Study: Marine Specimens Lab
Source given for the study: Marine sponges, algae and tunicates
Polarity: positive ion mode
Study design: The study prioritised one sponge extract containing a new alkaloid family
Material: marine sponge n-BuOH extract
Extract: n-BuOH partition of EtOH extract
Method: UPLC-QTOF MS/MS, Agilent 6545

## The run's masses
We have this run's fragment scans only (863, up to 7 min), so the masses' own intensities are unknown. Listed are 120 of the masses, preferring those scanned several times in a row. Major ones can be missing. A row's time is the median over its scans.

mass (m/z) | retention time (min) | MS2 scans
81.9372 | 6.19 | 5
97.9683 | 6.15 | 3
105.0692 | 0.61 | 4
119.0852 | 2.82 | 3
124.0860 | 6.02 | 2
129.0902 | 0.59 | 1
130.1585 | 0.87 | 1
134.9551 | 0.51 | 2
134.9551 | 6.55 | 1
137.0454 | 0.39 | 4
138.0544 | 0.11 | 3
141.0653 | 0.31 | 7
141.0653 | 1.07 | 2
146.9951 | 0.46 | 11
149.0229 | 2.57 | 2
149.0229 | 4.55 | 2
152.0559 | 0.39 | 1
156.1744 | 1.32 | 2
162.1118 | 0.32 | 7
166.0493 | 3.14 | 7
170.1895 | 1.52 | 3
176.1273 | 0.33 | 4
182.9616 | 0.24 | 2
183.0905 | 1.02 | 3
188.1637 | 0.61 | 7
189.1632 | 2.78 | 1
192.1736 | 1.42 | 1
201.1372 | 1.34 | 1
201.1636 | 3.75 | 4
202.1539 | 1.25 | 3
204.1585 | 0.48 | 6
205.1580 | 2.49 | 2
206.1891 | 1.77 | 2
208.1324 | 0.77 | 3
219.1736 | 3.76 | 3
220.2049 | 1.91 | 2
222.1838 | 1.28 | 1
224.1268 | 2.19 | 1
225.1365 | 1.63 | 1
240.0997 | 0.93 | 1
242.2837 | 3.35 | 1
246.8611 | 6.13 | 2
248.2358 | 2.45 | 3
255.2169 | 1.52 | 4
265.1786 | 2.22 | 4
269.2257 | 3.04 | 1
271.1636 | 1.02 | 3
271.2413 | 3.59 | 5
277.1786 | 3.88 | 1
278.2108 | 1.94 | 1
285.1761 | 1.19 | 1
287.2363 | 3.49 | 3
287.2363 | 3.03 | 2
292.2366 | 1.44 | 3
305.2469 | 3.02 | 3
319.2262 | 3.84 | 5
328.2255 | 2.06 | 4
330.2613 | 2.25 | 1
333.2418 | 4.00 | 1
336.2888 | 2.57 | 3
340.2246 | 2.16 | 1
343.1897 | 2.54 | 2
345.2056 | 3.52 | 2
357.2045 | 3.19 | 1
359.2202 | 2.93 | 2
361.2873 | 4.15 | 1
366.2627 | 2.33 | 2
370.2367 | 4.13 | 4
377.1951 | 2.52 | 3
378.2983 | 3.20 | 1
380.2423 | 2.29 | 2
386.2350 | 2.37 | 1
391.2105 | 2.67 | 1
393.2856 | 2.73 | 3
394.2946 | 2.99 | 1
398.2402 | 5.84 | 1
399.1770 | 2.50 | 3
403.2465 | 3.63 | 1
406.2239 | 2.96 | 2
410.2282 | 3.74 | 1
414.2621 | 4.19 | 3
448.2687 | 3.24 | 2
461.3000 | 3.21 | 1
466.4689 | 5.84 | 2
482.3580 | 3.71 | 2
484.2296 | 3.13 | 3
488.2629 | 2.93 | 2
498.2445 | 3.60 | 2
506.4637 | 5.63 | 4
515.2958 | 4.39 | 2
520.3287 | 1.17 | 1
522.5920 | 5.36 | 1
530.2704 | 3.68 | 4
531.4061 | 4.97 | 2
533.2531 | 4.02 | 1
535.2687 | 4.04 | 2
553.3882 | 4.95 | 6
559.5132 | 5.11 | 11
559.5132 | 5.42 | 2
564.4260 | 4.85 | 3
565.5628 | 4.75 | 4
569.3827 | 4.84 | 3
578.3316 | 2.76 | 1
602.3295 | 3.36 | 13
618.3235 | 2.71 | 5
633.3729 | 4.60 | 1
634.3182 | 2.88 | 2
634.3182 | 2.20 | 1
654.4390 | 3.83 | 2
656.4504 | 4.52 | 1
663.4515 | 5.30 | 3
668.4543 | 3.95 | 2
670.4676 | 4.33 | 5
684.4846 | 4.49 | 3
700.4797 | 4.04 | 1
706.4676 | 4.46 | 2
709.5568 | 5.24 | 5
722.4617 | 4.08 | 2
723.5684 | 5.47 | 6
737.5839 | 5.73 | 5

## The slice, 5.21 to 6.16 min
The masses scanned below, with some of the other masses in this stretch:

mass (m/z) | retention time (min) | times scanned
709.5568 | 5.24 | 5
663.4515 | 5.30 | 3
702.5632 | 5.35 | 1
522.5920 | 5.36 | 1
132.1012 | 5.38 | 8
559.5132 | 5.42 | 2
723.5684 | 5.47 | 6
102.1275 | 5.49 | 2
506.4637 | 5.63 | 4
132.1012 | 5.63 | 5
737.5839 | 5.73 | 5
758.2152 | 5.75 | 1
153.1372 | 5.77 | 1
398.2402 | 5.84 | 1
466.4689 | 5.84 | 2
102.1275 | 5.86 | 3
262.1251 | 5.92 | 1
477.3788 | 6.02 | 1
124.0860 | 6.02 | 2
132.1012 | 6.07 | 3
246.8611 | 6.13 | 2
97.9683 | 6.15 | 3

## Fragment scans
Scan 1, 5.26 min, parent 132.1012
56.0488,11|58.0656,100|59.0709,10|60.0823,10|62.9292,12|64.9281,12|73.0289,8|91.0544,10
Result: Ion formula C6H14NO2+; adduct and structure open. Confidence 1.00.
Chance of each structure: Beta-alanine betaine, C[N+](C)(C)CCC(=O)[O-] as [M]+ (0.26); Alanine betaine, CC(C(=O)[O-])[N+](C)(C)C as [M+H]+ (0.06); (3-hydroxy-2-oxopropyl)-trimethylazanium, C[N+](C)(C)CC(=O)CO as [M]+ (0.06); (2-methoxy-2-oxoethyl)-trimethylazanium, COC(=O)C[N+](C)(C)C as [M]+ (0.04); none of these (0.58)

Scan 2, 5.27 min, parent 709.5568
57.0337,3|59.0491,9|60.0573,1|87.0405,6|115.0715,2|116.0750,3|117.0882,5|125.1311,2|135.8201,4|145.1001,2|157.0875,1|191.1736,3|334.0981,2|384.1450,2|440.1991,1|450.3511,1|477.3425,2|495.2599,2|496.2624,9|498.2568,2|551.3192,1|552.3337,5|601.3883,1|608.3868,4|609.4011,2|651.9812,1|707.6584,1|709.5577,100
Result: Small ions: 125.1311 C9H17+, 59.0491 C3H7O+, 57.0337 C3H5O+.

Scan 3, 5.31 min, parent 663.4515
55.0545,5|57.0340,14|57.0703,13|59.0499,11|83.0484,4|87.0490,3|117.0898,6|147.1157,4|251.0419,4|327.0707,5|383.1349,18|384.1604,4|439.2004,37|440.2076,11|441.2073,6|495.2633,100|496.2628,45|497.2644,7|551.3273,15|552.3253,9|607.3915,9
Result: [M+H]+ of C42H63O4P, probably Tris(2,4-di-tert-butylphenyl)phosphate, CC(C)(C)c1ccc(OP(=O)(Oc2ccc(C(C)(C)C)cc2C(C)(C)C)Oc2ccc(C(C)(C)C)cc2C(C)(C)C)c(C(C)(C)C)c1. Confidence 0.80. Likely class: Organic phosphoric acids and derivatives.
Chance of each structure for C42H63O4P [M+H]+: Tris(2,4-di-tert-butylphenyl)phosphate, CC(C)(C)c1ccc(OP(=O)(Oc2ccc(C(C)(C)C)cc2C(C)(C)C)Oc2ccc(C(C)(C)C)cc2C(C)(C)C)c(C(C)(C)C)c1 (0.80); none of these (0.20)

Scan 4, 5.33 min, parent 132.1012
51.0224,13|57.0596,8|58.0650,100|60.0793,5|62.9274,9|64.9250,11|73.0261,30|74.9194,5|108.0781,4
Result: Ion formula C6H14NO2+; adduct and structure open. Confidence 1.00.
Chance of each structure: Beta-alanine betaine, C[N+](C)(C)CCC(=O)[O-] as [M]+ (0.26); Alanine betaine, CC(C(=O)[O-])[N+](C)(C)C as [M+H]+ (0.06); (3-hydroxy-2-oxopropyl)-trimethylazanium, C[N+](C)(C)CC(=O)CO as [M]+ (0.06); (2-methoxy-2-oxoethyl)-trimethylazanium, COC(=O)C[N+](C)(C)C as [M]+ (0.04); none of these (0.58)

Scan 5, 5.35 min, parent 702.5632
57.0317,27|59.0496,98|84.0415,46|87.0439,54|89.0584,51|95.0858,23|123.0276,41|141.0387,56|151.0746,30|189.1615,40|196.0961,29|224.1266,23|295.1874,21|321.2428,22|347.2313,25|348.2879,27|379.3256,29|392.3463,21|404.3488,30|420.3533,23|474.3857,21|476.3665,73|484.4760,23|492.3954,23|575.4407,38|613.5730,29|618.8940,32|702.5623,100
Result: Small ions: 95.0858 C7H11+, 89.0584 C4H9O2+, 87.0439 C4H7O2+, 59.0496 C3H7O+. Possible markers: 89.0584 (polyethylene glycol unit).

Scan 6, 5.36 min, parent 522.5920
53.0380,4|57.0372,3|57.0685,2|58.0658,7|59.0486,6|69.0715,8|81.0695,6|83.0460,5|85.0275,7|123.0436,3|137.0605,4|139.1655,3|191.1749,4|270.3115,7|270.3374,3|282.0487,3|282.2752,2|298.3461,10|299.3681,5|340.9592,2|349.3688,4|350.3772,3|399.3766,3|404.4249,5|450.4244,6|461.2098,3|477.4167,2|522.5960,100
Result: Best ion formula, uncertain: C36H76N+. This scan alone may not settle the call.

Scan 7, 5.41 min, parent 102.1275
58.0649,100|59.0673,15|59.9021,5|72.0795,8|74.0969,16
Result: Precursor loses C2H4 to 74.0969. [M+H]+ of C6H15N, probably Triethylamine, CCN(CC)CC. Confidence 0.80. Likely class: Organonitrogen compounds.
Chance of each structure for C6H15N [M+H]+: Triethylamine, CCN(CC)CC (0.80); none of these (0.20)

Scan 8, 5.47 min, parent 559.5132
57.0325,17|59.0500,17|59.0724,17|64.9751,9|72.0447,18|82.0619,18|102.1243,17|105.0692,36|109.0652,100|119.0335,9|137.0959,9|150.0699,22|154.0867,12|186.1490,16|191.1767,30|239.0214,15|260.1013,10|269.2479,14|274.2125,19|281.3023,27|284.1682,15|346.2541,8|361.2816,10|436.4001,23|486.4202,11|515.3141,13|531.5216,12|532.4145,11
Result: Precursor loses CO to 531.5216. Best ion formula, uncertain: C34H68N2NaO2+. This ion alone may not settle the call. Confidence 0.66.

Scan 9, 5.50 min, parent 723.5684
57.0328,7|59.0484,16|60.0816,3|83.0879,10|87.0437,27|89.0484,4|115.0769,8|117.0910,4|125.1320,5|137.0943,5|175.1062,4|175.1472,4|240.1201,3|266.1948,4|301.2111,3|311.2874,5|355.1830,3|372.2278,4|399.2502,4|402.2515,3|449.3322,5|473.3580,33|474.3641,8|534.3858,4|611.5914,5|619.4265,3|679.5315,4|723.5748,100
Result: Small ions: 125.1320 C9H17+, 87.0437 C4H7O2+, 60.0816 C3H10N+, 59.0484 C3H7O+, 57.0328 C3H5O+.

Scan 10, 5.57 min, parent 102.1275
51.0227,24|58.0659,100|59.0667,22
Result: [M+H]+ of C6H15N, probably Triethylamine, CCN(CC)CC. Confidence 0.76. Likely class: Organonitrogen compounds.
Chance of each structure for C6H15N [M+H]+: Triethylamine, CCN(CC)CC (0.76); none of these (0.24)

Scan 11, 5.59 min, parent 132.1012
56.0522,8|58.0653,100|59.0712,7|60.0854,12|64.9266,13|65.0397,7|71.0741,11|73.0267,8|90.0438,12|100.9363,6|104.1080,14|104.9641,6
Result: Ion formula C6H14NO2+; adduct and structure open. This scan alone may not settle the call. Confidence 0.98.
Chance of each structure: Beta-alanine betaine, C[N+](C)(C)CCC(=O)[O-] as [M]+ (0.23); Alanine betaine, CC(C(=O)[O-])[N+](C)(C)C as [M+H]+ (0.06); (3-hydroxy-2-oxopropyl)-trimethylazanium, C[N+](C)(C)CC(=O)CO as [M]+ (0.05); (2-methoxy-2-oxoethyl)-trimethylazanium, COC(=O)C[N+](C)(C)C as [M]+ (0.04); none of these (0.62)

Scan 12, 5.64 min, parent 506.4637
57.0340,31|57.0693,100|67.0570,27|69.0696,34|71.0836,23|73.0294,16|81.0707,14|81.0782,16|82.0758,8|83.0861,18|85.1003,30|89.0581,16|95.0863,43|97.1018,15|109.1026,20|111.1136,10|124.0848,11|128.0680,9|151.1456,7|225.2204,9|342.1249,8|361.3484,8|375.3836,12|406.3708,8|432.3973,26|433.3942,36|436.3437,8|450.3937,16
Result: Small ions: 95.0863 C7H11+, 85.1003 C6H13+, 69.0696 C5H9+, 57.0693 C4H9+, 57.0340 C3H5O+.

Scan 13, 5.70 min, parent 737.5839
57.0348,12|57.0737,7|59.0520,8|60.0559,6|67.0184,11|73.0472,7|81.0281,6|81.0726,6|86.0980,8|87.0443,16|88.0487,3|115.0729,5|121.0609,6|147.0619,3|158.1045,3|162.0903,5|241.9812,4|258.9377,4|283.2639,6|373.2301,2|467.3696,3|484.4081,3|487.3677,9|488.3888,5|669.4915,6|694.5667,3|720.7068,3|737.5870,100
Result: Small ions: 87.0443 C4H7O2+, 57.0348 C3H5O+.

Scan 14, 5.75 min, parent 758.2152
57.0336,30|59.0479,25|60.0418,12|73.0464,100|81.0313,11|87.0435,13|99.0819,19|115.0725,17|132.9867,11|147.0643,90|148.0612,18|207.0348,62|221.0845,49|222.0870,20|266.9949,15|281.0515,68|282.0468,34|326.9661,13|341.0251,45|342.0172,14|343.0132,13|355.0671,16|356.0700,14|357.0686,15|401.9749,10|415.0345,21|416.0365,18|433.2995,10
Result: Small ions: 87.0435 C4H7O2+, 59.0479 C3H7O+, 57.0336 C3H5O+.

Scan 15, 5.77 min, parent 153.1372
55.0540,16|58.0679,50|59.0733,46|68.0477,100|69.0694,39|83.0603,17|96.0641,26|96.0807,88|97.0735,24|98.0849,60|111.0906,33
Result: Precursor loses C3H6 to 111.0906. Ion formula C9H17N2+; adduct and structure open. Confidence 0.99. Likely class: Azepanes.

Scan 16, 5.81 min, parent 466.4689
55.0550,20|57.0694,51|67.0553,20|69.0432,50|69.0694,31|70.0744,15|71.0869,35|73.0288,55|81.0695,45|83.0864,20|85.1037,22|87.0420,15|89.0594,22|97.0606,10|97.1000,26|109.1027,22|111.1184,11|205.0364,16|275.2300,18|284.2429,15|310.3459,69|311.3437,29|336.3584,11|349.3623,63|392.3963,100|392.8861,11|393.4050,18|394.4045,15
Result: Small ions: 73.0288 C3H5O2+, 71.0869 C5H11+, 69.0694 C5H9+, 69.0432 C3H5N2+, 57.0694 C4H9+.

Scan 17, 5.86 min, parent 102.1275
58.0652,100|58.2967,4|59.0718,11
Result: C6H16N+; most likely C6H15N as [M+H]+. No structure assigned. This scan alone may not settle the call. Confidence 0.87.
Chance of each structure for C6H15N [M+H]+: Triethylamine, CCN(CC)CC (0.23); 1,3-Dimethylbutylamine, CC(C)CC(C)N (0.07); hexylamine, CCCCCCN (0.05); none of these (0.65)

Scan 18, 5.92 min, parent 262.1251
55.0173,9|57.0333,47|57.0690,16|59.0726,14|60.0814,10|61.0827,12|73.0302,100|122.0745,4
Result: Small ions: 60.0814 C3H10N+, 57.0690 C4H9+, 57.0333 C3H5O+, 55.0173 C3H3O+.

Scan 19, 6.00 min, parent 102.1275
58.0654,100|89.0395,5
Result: C6H16N+; most likely C6H15N as [M+H]+. No structure assigned. Confidence 0.84. Likely class: Organonitrogen compounds.
Chance of each structure for C6H15N [M+H]+: Triethylamine, CCN(CC)CC (0.25); 1,3-Dimethylbutylamine, CC(C)CC(C)N (0.13); hexylamine, CCCCCCN (0.06); none of these (0.56)

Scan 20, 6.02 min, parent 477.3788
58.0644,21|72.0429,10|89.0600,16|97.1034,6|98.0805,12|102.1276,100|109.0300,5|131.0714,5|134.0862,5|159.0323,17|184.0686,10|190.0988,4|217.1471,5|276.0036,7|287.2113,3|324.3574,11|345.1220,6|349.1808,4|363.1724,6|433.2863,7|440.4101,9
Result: Small ions: 102.1276 C6H16N+, 89.0600 C4H9O2+, 72.0429 C3H6NO+, 58.0644 C3H8N+. Possible markers: 89.0600 (polyethylene glycol unit).

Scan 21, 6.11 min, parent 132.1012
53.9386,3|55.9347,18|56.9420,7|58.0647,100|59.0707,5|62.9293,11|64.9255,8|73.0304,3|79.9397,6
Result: C6H14NO2+; most likely C6H13NO2 as [M+H]+. No structure assigned. Confidence 0.71. Likely class: Carboxylic acids and derivatives.

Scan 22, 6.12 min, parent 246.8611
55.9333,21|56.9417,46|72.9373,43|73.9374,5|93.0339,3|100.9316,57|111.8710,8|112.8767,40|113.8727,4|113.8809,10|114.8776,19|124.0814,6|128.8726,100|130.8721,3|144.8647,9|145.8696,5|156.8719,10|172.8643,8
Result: Likely inorganic or metal-containing ion. Confidence 0.80.

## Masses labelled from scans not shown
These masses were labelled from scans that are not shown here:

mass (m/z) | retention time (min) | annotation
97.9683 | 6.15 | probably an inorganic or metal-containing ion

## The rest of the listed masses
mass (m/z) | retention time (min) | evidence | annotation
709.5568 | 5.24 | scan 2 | no label
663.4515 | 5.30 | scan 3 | likely Tris(2,4-di-tert-butylphenyl)phosphate, C42H63O4P [M+H]+, usually a lab contaminant
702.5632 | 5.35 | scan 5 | no label
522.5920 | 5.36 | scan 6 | tentatively C36H76N+
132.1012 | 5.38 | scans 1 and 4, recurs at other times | C6H14NO2+ (perhaps background, or a peak's tail)
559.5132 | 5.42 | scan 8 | tentatively C34H68N2NaO2+
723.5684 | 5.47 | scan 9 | no label
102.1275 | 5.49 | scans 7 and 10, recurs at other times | likely Triethylamine, C6H15N [M+H]+, usually a lab contaminant (perhaps background, or a peak's tail)
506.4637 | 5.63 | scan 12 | no label
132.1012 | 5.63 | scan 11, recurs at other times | probably C6H14NO2+ (perhaps background, or a peak's tail)
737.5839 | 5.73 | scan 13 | no label
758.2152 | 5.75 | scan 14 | no label
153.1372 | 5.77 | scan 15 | C9H17N2+
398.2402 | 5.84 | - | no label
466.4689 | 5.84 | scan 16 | no label
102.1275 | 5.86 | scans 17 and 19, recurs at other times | probably C6H15N [M+H]+ (perhaps background, or a peak's tail)
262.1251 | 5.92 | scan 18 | no label
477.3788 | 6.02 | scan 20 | no label
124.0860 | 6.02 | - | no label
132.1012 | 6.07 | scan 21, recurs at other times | probably C6H13NO2 [M+H]+ (perhaps background, or a peak's tail)
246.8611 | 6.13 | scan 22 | probably an inorganic or metal-containing ion